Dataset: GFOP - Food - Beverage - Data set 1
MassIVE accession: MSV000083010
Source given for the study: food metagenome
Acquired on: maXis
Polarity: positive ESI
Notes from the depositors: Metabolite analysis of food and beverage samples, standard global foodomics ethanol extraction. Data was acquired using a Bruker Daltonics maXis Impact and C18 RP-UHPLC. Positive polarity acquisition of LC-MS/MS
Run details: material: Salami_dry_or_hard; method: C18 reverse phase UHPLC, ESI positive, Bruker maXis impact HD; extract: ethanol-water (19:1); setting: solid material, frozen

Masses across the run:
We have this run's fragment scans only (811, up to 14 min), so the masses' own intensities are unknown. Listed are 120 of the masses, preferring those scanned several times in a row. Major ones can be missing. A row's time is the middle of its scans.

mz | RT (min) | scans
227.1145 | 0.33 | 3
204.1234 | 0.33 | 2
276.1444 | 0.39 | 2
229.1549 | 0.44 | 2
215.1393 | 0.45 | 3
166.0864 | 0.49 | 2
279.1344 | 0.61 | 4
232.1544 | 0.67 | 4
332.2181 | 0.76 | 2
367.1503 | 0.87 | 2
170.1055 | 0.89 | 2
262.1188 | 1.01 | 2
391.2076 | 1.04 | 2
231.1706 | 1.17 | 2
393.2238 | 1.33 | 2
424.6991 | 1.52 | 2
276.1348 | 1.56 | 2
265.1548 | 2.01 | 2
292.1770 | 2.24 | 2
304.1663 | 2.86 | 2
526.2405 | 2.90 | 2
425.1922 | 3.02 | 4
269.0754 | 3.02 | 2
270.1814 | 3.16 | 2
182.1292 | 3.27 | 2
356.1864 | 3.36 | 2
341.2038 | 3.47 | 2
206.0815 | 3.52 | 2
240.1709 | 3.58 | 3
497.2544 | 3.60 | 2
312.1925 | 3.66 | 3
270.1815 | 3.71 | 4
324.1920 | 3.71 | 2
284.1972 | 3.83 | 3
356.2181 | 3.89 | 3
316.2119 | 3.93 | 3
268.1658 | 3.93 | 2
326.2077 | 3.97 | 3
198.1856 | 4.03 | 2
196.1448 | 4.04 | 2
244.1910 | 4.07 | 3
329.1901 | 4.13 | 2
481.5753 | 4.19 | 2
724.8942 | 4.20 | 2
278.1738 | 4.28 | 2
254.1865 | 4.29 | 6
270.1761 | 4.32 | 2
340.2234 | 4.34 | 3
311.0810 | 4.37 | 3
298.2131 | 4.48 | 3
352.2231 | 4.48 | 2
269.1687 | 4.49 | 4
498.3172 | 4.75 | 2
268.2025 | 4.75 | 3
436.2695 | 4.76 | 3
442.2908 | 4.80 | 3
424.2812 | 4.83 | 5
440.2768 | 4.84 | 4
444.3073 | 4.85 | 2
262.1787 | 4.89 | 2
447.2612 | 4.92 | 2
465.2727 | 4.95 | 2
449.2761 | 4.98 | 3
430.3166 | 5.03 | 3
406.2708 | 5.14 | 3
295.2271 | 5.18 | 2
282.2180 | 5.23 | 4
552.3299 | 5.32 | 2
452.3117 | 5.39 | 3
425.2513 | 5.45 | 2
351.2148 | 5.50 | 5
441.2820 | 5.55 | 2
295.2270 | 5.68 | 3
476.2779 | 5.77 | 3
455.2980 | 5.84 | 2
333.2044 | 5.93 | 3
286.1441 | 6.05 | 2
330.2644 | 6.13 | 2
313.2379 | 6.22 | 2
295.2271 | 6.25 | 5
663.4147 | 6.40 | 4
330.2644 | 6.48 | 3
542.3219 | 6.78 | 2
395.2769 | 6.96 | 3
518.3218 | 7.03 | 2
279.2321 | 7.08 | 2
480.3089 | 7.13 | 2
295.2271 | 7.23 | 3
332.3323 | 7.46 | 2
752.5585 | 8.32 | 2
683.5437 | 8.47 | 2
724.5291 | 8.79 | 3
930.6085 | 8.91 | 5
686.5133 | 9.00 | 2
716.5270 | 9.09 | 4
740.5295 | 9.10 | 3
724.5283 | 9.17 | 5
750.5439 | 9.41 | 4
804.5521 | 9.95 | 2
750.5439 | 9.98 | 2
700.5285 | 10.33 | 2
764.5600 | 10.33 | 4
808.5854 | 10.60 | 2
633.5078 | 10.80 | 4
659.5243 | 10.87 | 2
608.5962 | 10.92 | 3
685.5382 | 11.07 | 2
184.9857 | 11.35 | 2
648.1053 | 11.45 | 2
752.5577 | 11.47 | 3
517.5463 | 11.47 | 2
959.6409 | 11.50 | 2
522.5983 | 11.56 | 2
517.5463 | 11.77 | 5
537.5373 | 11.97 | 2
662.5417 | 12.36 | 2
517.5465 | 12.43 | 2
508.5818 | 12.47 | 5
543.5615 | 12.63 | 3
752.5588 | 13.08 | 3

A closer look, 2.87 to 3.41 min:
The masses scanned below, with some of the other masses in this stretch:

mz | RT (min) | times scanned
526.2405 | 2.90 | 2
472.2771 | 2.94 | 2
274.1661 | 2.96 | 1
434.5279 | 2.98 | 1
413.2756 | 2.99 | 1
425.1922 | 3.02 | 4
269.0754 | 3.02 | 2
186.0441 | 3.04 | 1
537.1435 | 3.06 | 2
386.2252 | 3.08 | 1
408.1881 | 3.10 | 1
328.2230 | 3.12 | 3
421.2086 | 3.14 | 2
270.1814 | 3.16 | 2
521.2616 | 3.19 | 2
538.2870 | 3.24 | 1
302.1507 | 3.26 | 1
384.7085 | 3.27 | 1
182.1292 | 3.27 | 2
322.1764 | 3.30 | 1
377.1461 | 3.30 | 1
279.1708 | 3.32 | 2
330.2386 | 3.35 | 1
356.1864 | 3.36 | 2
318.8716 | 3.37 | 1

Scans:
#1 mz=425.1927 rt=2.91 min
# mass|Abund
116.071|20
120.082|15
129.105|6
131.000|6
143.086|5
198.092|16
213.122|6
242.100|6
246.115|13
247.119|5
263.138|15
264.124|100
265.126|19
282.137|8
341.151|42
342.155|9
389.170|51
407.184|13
Likely formula C20H28N2O8 ([M+H]+, ion C20H29N2O8+). Confidence 0.97.
Annotated peaks:
- m/z 116.071 C5H10NO2+
- m/z 120.082 C8H10N+
- m/z 143.086 C11H11+
- m/z 198.092 C13H12NO+
- m/z 246.115 C17H14N2+•
- m/z 264.124 C14H18NO4+
Candidates for C20H28N2O8 [M+H]+, with the chance of each:
- 0.19 O=C(CNC(Cc1ccccc1)C(=O)N1CCCC1C(=O)O)C(O)C(O)C(O)CO (in silico)
- 0.04 O=C(O)C1CCCN1C(=O)C(Cc1ccccc1)NCC1(O)OC(CO)C(O)C1O (in silico)
- 0.77 something else

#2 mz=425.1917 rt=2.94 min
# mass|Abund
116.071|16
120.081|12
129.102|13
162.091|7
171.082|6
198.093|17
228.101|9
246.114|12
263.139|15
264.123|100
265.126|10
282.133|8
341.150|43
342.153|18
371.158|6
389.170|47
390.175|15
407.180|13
Likely formula C20H28N2O8 ([M+H]+, ion C20H29N2O8+). Confidence 0.97. Likely class: Carboxylic acids and derivatives.
Annotated peaks:
- m/z 116.071 C5H10NO2+
- m/z 120.081 C8H10N+
- m/z 129.102 C6H13N2O+
- m/z 162.091 C10H12NO+
- m/z 263.139 C14H19N2O3+
- m/z 264.123 C14H18NO4+
- m/z 282.133 C14H20NO5+
- m/z 341.150 C19H21N2O4+
- m/z 389.170 C20H25N2O6+ loss of 2 H2O
Candidates for C20H28N2O8 [M+H]+, with the chance of each:
- 0.19 O=C(CNC(Cc1ccccc1)C(=O)N1CCCC1C(=O)O)C(O)C(O)C(O)CO (in silico)
- 0.04 O=C(O)C1CCCN1C(=O)C(Cc1ccccc1)NCC1(O)OC(CO)C(O)C1O (in silico)
- 0.77 something else

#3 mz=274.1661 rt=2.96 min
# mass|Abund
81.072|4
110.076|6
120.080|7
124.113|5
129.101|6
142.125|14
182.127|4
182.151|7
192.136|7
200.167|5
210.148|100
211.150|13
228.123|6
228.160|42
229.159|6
Likely formula C13H23NO5 ([M+H]+, ion C13H24NO5+). Confidence 0.88.
Annotated peaks:
- m/z 120.080 C8H10N+
- m/z 124.113 C8H14N+
- m/z 210.148 C12H20NO2+ loss of CH2O2 + H2O
- m/z 228.123 C11H18NO4+ loss of C2H6O
- m/z 228.160 C12H22NO3+ loss of CH2O2

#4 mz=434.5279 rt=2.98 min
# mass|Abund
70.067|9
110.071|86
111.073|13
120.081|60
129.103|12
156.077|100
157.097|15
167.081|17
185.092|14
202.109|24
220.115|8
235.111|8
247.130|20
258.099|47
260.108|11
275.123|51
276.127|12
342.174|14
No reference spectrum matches. No formula scored well. By mass alone: 157.097 C7H13N2O2+, 156.077 C6H10N3O2+, 120.081 C8H10N+. Commonly read as 120.081 (phenylalanine immonium), though other structures fit.

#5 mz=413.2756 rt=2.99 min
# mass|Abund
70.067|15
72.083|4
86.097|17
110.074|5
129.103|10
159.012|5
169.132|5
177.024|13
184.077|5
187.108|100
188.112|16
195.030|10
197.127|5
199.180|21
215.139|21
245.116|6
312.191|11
Tentative composition C20H37N4O5+. Confidence 0.53.
Annotated peaks:
- m/z 86.097 C5H12N+
- m/z 129.103 C6H13N2O+
- m/z 187.108 C8H15N2O3+
- m/z 199.180 C11H23N2O+
- m/z 215.139 C10H19N2O3+
Candidates for C20H36N4O5 [M+H]+, with the chance of each:
- 0.15 CCC(C)C(NC(=O)C(N)CC(C)C)C(=O)N1CCCC1C(=O)NC(C)C(=O)O
- 0.85 something else

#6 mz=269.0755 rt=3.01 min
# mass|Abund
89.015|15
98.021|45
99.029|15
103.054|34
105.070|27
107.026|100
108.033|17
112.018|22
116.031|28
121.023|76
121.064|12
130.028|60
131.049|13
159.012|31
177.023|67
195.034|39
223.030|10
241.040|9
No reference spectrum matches. No formula scored well. By mass alone: 103.054 C8H7+.

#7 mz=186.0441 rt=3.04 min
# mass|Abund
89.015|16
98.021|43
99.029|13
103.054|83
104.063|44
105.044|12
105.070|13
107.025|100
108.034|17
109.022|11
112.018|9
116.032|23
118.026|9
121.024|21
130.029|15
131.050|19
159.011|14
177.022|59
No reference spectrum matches. No formula scored well.

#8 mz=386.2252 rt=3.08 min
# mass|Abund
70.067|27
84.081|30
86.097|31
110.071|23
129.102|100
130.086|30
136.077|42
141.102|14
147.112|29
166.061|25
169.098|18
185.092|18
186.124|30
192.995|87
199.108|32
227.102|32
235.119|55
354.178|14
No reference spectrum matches. No formula scored well. By mass alone: 169.098 C8H13N2O2+, 129.102 C6H13N2O+, 86.097 C5H12N+, 84.081 C5H10N+. Commonly read as 86.097 (leucine or isoleucine immonium), 84.081 (lysine or pipecolate immonium), though other structures fit.

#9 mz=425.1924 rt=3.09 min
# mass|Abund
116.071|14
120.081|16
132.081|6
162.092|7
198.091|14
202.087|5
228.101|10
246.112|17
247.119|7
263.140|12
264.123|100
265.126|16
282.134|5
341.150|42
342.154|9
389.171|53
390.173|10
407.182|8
Likely formula C20H28N2O8 ([M+H]+, ion C20H29N2O8+). Confidence 0.99. Likely class: Carboxylic acids and derivatives.
Annotated peaks:
- m/z 116.071 C5H10NO2+
- m/z 120.081 C8H10N+
- m/z 132.081 C9H10N+
- m/z 162.092 C10H12NO+
- m/z 198.091 C13H12NO+
- m/z 202.087 C12H12NO2+
- m/z 228.101 C14H14NO2+
- m/z 246.112 C14H16NO3+
- m/z 263.140 C14H19N2O3+
- m/z 264.123 C14H18NO4+
- m/z 282.134 C14H20NO5+
- m/z 341.150 C19H21N2O4+
- m/z 389.171 C20H25N2O6+ loss of 2 H2O
- m/z 407.182 C20H27N2O7+ loss of H2O
Candidates for C20H28N2O8 [M+H]+, with the chance of each:
- 0.19 O=C(CNC(Cc1ccccc1)C(=O)N1CCCC1C(=O)O)C(O)C(O)C(O)CO (in silico)
- 0.04 O=C(O)C1CCCN1C(=O)C(Cc1ccccc1)NCC1(O)OC(CO)C(O)C1O (in silico)
- 0.77 something else

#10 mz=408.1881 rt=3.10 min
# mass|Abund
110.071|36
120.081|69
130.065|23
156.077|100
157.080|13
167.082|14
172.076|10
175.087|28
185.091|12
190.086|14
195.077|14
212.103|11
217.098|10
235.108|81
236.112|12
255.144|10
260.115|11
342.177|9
Tentative composition C18H26N5O6+. Confidence 0.51.
Annotated peaks:
- m/z 110.071 C5H8N3+
- m/z 120.081 C8H10N+
- m/z 130.065 C9H8N+
- m/z 156.077 C6H10N3O2+
- m/z 167.082 C8H11N2O2+
- m/z 172.076 C11H10NO+
- m/z 175.087 C10H11N2O+
- m/z 190.086 C11H12NO2+
- m/z 195.077 C9H11N2O3+
- m/z 212.103 C9H14N3O3+
- m/z 217.098 C12H13N2O2+
- m/z 235.108 C12H15N2O3+
- m/z 260.115 C12H14N5O2+
- m/z 342.177 C14H24N5O5+ loss of C4H2O
Candidates for C18H25N5O6 [M+H]+, with the chance of each:
- 0.11 Asn-Phe-Gln, NC(=O)CCC(NC(=O)C(Cc1ccccc1)NC(=O)C(N)CC(N)=O)C(=O)O
- 0.89 something else

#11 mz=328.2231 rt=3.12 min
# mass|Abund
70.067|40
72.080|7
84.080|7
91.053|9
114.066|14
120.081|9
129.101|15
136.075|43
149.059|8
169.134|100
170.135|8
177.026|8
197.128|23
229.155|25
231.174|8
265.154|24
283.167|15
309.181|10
Likely formula C16H29N3O4 ([M+H]+, ion C16H30N3O4+). Confidence 0.92.
Annotated peaks:
- m/z 84.080 C5H10N+
- m/z 91.053 C7H7+
- m/z 114.066 C4H8N3O+
- m/z 120.081 C8H10N+
- m/z 136.075 C8H10NO+
- m/z 169.134 C9H17N2O+
- m/z 197.128 C10H17N2O2+
- m/z 229.155 C11H21N2O3+ loss of C5H9NO
- m/z 265.154 C14H21N2O3+
- m/z 283.167 C14H23N2O4+ loss of C2H7N

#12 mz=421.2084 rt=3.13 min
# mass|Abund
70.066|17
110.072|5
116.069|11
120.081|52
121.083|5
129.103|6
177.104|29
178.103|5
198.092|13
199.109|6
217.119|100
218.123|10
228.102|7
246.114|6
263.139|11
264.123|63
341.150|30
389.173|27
Likely formula C20H28N4O6 ([M+H]+, ion C20H29N4O6+). Confidence 0.97.
Annotated peaks:
- m/z 70.066 C4H8N+
- m/z 110.072 C5H8N3+
- m/z 120.081 C8H10N+
- m/z 129.103 C6H13N2O+
- m/z 198.092 C13H12NO+
- m/z 199.109 C9H15N2O3+
- m/z 217.119 C9H17N2O4+
- m/z 228.102 C14H14NO2+
- m/z 246.114 C14H16NO3+
- m/z 263.139 C14H19N2O3+
- m/z 264.123 C14H18NO4+
- m/z 341.150 C19H21N2O4+
Candidates for C20H28N4O6 [M+H]+, with the chance of each:
- 0.13 CC(O)C(NC(=O)C1CCCN1C(=O)C(Cc1ccccc1)NC(=O)CN)C(=O)O (in silico)
- 0.04 CC(O)C(NC(=O)C(Cc1ccccc1)NC(=O)CN)C(=O)N1CCCC1C(=O)O (in silico)
- 0.83 something else

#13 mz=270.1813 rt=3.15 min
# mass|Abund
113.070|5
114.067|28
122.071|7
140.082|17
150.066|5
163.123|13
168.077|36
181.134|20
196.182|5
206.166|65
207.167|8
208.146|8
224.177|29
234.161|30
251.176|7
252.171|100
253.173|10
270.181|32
Likely formula C13H23N3O3 ([M+H]+, ion C13H24N3O3+). Confidence 0.95.
Annotated peaks:
- m/z 114.067 C4H8N3O+
- m/z 122.071 C6H8N3+
- m/z 140.082 C6H10N3O+
- m/z 163.123 C10H15N2+
- m/z 168.077 C7H10N3O2+
- m/z 181.134 C10H17N2O+ loss of C3H7NO2
- m/z 196.182 C11H22N3+ loss of C2H2O3
- m/z 206.166 C12H20N3+ loss of CH2O2 + H2O
- m/z 224.177 C12H22N3O+ loss of CH2O2
- m/z 234.161 C13H20N3O+ loss of 2 H2O
- m/z 252.171 C13H22N3O2+ loss of H2O
- m/z 270.181 C13H24N3O3+ (precursor)

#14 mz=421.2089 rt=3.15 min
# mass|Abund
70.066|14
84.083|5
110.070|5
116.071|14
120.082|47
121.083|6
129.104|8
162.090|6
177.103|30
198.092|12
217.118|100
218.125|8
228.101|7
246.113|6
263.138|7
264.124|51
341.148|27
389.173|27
Likely formula C20H28N4O6 ([M+H]+, ion C20H29N4O6+). Confidence 0.97.
Annotated peaks:
- m/z 116.071 C5H10NO2+
- m/z 120.082 C8H10N+
- m/z 177.103 C10H13N2O+
- m/z 198.092 C13H12NO+
- m/z 217.118 C9H17N2O4+
- m/z 246.113 C14H16NO3+
- m/z 264.124 C14H18NO4+
Candidates for C20H28N4O6 [M+H]+, with the chance of each:
- 0.13 CC(O)C(NC(=O)C1CCCN1C(=O)C(Cc1ccccc1)NC(=O)CN)C(=O)O (in silico)
- 0.04 CC(O)C(NC(=O)C(Cc1ccccc1)NC(=O)CN)C(=O)N1CCCC1C(=O)O (in silico)
- 0.83 something else

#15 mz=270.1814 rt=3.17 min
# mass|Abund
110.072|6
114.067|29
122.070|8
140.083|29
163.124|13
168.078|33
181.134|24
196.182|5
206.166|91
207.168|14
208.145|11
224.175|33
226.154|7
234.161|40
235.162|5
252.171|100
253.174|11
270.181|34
Likely formula C13H23N3O3 ([M+H]+, ion C13H24N3O3+). Confidence 0.95.
Annotated peaks:
- m/z 110.072 C5H8N3+
- m/z 114.067 C4H8N3O+
- m/z 140.083 C6H10N3O+
- m/z 163.124 C10H15N2+
- m/z 168.078 C7H10N3O2+
- m/z 181.134 C10H17N2O+ loss of C3H7NO2
- m/z 206.166 C12H20N3+ loss of CH2O2 + H2O
- m/z 208.145 C11H18N3O+ loss of C2H6O2
- m/z 224.175 C12H22N3O+ loss of CH2O2
- m/z 234.161 C13H20N3O+ loss of 2 H2O
- m/z 252.171 C13H22N3O2+ loss of H2O
- m/z 270.181 C13H24N3O3+ (precursor)

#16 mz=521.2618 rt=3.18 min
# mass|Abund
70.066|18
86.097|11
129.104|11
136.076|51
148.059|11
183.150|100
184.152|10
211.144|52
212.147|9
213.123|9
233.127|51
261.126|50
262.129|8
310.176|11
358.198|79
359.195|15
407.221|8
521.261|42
Likely formula C25H36N4O8 ([M+H]+, ion C25H37N4O8+). Confidence 0.96. Likely class: Polypeptides.
Annotated peaks:
- m/z 70.066 C4H8N+
- m/z 86.097 C5H12N+
- m/z 136.076 C8H10NO+
- m/z 183.150 C10H19N2O+
- m/z 211.144 C11H19N2O2+
- m/z 261.126 C17H15N3+•
- m/z 310.176 C15H24N3O4+
- m/z 358.198 C16H28N3O6+
- m/z 359.195 C17H29NO7+•
- m/z 521.261 C25H37N4O8+ (precursor)

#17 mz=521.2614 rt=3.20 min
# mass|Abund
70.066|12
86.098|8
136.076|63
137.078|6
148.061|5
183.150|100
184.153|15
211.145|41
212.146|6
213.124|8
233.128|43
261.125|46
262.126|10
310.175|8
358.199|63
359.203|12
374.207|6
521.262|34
Likely formula C25H36N4O8 ([M+H]+, ion C25H37N4O8+). Confidence 1.00.
Annotated peaks:
- m/z 70.066 C4H8N+
- m/z 86.098 C5H12N+
- m/z 136.076 C8H10NO+
- m/z 148.061 C5H10NO4+
- m/z 183.150 C10H19N2O+
- m/z 211.145 C11H19N2O2+
- m/z 213.124 C10H17N2O3+
- m/z 233.128 C13H17N2O2+
- m/z 358.199 C16H28N3O6+
- m/z 521.262 C25H37N4O8+ (precursor)
Candidates for C25H36N4O8 [M+H]+, with the chance of each:
- 0.11 CC(C)CC(NC(=O)C1CCCN1C(=O)C(N)Cc1ccc(O)cc1)C(=O)NC(CCC(=O)O)C(=O)O (in silico)
- 0.08 CCC(C)C(NC(=O)C1CCCN1C(=O)C(N)Cc1ccc(O)cc1)C(=O)NC(CCC(=O)O)C(=O)O (in silico)
- 0.81 something else

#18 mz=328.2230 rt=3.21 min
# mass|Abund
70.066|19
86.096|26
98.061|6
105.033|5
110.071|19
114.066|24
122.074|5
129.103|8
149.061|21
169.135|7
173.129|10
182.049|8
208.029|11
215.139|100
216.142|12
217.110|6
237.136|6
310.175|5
Likely formula C16H29N3O4 ([M+H]+, ion C16H30N3O4+). Confidence 0.93.
Annotated peaks:
- m/z 86.096 C5H12N+
- m/z 98.061 C5H8NO+
- m/z 110.071 C5H8N3+
- m/z 114.066 C4H8N3O+
- m/z 129.103 C6H13N2O+
- m/z 149.061 C9H9O2+
- m/z 173.129 C8H17N2O2+
- m/z 215.139 C10H19N2O3+
Candidates for C16H29N3O4 [M+H]+, with the chance of each:
- 0.27 Leu-Pro-Val, CC(C)CC(N)C(=O)N1CCCC1C(=O)NC(C(=O)O)C(C)C
- 0.23 Ile-Pro-Val, CCC(C)C(N)C(=O)N1CCCC1C(=O)NC(C(=O)O)C(C)C
- 0.50 something else

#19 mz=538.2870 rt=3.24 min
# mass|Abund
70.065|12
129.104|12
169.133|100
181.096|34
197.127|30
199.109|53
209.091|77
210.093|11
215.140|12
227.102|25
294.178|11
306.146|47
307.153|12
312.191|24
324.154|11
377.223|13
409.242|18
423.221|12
Likely formula C25H39N5O8 ([M+H]+, ion C25H40N5O8+). Confidence 0.87.
Annotated peaks:
- m/z 70.065 C4H8N+
- m/z 169.133 C9H17N2O+
- m/z 181.096 C7H11N5O+•
- m/z 197.127 C8H15N5O+•
- m/z 199.109 C9H15N2O3+
- m/z 209.091 C8H11N5O2+•
- m/z 215.140 C10H19N2O3+
- m/z 227.102 C10H15N2O4+
- m/z 294.178 C10H24N5O5+
- m/z 306.146 C15H20N3O4+
- m/z 307.153 C15H21N3O4+•
- m/z 312.191 C15H26N3O4+
- m/z 377.223 C24H29N2O2+
Candidates for C25H39N5O8 [M+H]+, with the chance of each:
- 0.08 CC(C)C(NC(=O)C1CCCN1C(=O)C(NC(=O)C1CCCN1C=O)C(C)O)C(=O)N1CCCC1C(=O)O (in silico)
- 0.04 CC(C)C(NC(=O)C1CCCN1C(=O)C1CCCN1C(=O)C(N)CCC(=O)O)C(=O)N1CCCC1C(=O)O (in silico)
- 0.03 COC(=O)C(NC(=O)C(NC(=O)C1CCCN1C(=O)C1CCCN1C(=O)C1CCC(=O)N1)C(C)C)C(C)O (in silico)
- 0.85 something else

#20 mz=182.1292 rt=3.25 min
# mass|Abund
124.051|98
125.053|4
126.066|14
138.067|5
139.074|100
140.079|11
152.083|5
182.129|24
Likely formula C9H15N3O ([M+H]+, ion C9H16N3O+). Confidence 0.98.
Annotated peaks:
- m/z 124.051 C5H6N3O+ loss of C4H10
- m/z 126.066 C5H8N3O+ loss of C4H8
- m/z 138.067 C6H8N3O+ loss of C3H8
- m/z 139.074 C6H9N3O+•
- m/z 152.083 C7H10N3O+ loss of C2H6
- m/z 182.129 C9H16N3O+ (precursor)

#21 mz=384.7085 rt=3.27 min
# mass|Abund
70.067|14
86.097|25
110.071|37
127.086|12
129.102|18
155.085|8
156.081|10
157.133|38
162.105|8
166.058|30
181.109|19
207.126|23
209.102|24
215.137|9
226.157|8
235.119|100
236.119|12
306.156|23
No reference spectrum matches. No formula scored well. By mass alone: 157.133 C8H17N2O+, 156.081 C11H10N+, 129.102 C6H13N2O+, 110.071 C5H8N3+, 86.097 C5H12N+. Commonly read as 110.071 (histidine immonium), 86.097 (leucine or isoleucine immonium), though other structures fit.

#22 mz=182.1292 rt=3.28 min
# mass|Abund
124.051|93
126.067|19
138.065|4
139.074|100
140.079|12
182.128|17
Likely formula C9H15N3O ([M+H]+, ion C9H16N3O+). Confidence 0.98.
Annotated peaks:
- m/z 124.051 C5H6N3O+ loss of C4H10
- m/z 126.067 C5H8N3O+ loss of C4H8
- m/z 139.074 C6H9N3O+•
- m/z 182.128 C9H16N3O+ (precursor)

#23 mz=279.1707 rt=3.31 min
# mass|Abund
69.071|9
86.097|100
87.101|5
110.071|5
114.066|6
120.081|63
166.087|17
[M+H]+ of H-Leu-Phe-OH (C15H22N2O3); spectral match. CC(C)CC(N)C(=O)NC(Cc1ccccc1)C(=O)O Isomers are not excluded.
Annotated peaks:
- m/z 86.097 C5H12N+
- m/z 120.081 C8H10N+
- m/z 166.087 C9H12NO2+

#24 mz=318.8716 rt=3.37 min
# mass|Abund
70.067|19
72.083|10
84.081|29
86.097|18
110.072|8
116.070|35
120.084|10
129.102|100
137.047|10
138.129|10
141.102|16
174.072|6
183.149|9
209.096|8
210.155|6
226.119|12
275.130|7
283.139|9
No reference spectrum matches. No formula scored well. By mass alone: 86.097 C5H12N+, 84.081 C5H10N+. Commonly read as 86.097 (leucine or isoleucine immonium), 84.081 (lysine or pipecolate immonium), though other structures fit.

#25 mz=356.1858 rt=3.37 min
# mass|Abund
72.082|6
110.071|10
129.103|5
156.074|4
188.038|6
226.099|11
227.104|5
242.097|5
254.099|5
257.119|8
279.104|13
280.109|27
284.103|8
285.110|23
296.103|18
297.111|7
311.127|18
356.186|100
Tentative composition C21H26NO4+. This spectrum alone may not be enough to confirm it.

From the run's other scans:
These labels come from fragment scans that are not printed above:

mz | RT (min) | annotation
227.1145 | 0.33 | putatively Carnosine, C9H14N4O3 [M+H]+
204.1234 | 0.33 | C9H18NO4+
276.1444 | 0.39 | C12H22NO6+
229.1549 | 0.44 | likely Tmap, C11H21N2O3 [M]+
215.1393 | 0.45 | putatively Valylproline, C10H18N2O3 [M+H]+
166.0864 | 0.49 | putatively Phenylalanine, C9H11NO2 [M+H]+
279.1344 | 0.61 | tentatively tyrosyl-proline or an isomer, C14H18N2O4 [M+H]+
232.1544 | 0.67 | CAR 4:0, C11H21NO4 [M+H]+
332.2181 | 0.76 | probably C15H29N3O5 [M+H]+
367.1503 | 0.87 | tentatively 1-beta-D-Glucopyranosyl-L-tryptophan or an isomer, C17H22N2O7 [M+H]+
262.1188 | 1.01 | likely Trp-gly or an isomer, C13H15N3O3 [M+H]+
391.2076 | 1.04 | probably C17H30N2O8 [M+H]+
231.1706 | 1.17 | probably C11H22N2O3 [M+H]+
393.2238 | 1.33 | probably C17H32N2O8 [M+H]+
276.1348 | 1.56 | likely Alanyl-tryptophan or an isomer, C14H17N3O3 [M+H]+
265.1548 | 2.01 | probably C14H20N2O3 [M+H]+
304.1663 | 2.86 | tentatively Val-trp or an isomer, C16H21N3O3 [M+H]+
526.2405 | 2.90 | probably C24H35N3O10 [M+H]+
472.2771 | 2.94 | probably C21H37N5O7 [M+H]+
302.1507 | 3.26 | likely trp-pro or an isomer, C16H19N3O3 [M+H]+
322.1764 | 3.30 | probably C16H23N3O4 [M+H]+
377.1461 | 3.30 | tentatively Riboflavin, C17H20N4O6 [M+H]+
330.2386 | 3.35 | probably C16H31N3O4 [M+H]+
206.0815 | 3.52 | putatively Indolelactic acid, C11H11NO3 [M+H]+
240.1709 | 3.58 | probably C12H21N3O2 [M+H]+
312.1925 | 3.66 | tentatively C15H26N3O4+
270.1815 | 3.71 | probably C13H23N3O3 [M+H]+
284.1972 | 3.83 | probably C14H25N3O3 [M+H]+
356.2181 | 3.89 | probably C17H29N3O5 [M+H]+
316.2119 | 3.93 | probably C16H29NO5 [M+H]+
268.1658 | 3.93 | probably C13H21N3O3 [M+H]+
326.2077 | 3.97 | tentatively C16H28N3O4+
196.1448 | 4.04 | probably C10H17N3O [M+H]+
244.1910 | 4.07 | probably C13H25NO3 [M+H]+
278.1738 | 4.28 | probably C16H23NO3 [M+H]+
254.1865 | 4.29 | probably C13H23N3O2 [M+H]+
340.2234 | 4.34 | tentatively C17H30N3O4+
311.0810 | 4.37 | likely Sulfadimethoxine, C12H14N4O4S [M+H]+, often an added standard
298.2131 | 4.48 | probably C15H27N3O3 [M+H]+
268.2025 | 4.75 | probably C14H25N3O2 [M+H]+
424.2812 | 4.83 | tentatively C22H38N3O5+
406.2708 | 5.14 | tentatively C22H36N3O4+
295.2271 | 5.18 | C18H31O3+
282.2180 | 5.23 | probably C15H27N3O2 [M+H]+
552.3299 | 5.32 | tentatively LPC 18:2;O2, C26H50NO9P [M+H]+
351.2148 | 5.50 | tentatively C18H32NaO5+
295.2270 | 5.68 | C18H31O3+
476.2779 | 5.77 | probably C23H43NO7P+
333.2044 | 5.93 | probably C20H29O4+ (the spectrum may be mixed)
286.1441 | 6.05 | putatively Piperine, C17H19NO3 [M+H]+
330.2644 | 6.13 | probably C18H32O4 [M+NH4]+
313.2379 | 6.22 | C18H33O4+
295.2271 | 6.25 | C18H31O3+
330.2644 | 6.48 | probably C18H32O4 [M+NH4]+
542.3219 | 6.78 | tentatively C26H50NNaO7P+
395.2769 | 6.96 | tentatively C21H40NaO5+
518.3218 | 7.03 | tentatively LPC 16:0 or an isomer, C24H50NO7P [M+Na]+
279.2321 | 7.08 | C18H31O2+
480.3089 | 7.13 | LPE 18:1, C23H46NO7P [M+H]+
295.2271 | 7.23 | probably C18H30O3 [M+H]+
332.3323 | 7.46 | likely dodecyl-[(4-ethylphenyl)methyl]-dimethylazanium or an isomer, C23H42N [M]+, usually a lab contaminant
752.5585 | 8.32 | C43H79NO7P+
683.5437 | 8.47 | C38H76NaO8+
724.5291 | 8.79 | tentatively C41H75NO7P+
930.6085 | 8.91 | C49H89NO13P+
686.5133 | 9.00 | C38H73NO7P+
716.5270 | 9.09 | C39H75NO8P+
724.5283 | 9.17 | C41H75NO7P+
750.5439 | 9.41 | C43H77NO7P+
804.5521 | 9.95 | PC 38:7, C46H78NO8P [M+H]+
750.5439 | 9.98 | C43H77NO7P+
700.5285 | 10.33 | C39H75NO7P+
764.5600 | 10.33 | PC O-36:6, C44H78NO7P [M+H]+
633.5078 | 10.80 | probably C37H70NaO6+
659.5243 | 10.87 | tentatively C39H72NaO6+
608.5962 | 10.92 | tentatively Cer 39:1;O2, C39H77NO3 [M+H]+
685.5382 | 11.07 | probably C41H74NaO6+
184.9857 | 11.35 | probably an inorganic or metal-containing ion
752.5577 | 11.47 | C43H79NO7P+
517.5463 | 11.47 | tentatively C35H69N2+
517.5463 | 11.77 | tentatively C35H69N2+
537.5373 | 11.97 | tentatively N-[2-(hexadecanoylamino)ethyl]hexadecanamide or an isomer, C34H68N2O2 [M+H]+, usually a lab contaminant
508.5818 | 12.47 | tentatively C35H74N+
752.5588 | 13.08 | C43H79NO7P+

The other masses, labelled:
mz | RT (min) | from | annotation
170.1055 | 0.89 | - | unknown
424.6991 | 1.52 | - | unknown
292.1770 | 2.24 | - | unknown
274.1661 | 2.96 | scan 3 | probably C13H23NO5 [M+H]+
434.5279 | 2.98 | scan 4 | unknown
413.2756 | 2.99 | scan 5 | tentatively C20H37N4O5+
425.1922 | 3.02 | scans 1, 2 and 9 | probably C20H28N2O8 [M+H]+
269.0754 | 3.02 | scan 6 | unknown
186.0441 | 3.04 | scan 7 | unknown
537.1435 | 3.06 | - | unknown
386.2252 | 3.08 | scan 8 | unknown
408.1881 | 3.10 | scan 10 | tentatively C18H26N5O6+
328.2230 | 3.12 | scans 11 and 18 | probably C16H29N3O4 [M+H]+
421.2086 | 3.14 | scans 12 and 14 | probably C20H28N4O6 [M+H]+
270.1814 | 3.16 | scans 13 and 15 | probably C13H23N3O3 [M+H]+
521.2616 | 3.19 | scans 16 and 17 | probably C25H36N4O8 [M+H]+
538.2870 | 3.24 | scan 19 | probably C25H39N5O8 [M+H]+
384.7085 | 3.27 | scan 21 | unknown
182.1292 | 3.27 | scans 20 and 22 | probably C9H15N3O [M+H]+
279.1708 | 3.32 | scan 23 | putatively H-Leu-Phe-OH or an isomer, C15H22N2O3 [M+H]+
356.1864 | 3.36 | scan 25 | tentatively C21H26NO4+
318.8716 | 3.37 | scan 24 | unknown
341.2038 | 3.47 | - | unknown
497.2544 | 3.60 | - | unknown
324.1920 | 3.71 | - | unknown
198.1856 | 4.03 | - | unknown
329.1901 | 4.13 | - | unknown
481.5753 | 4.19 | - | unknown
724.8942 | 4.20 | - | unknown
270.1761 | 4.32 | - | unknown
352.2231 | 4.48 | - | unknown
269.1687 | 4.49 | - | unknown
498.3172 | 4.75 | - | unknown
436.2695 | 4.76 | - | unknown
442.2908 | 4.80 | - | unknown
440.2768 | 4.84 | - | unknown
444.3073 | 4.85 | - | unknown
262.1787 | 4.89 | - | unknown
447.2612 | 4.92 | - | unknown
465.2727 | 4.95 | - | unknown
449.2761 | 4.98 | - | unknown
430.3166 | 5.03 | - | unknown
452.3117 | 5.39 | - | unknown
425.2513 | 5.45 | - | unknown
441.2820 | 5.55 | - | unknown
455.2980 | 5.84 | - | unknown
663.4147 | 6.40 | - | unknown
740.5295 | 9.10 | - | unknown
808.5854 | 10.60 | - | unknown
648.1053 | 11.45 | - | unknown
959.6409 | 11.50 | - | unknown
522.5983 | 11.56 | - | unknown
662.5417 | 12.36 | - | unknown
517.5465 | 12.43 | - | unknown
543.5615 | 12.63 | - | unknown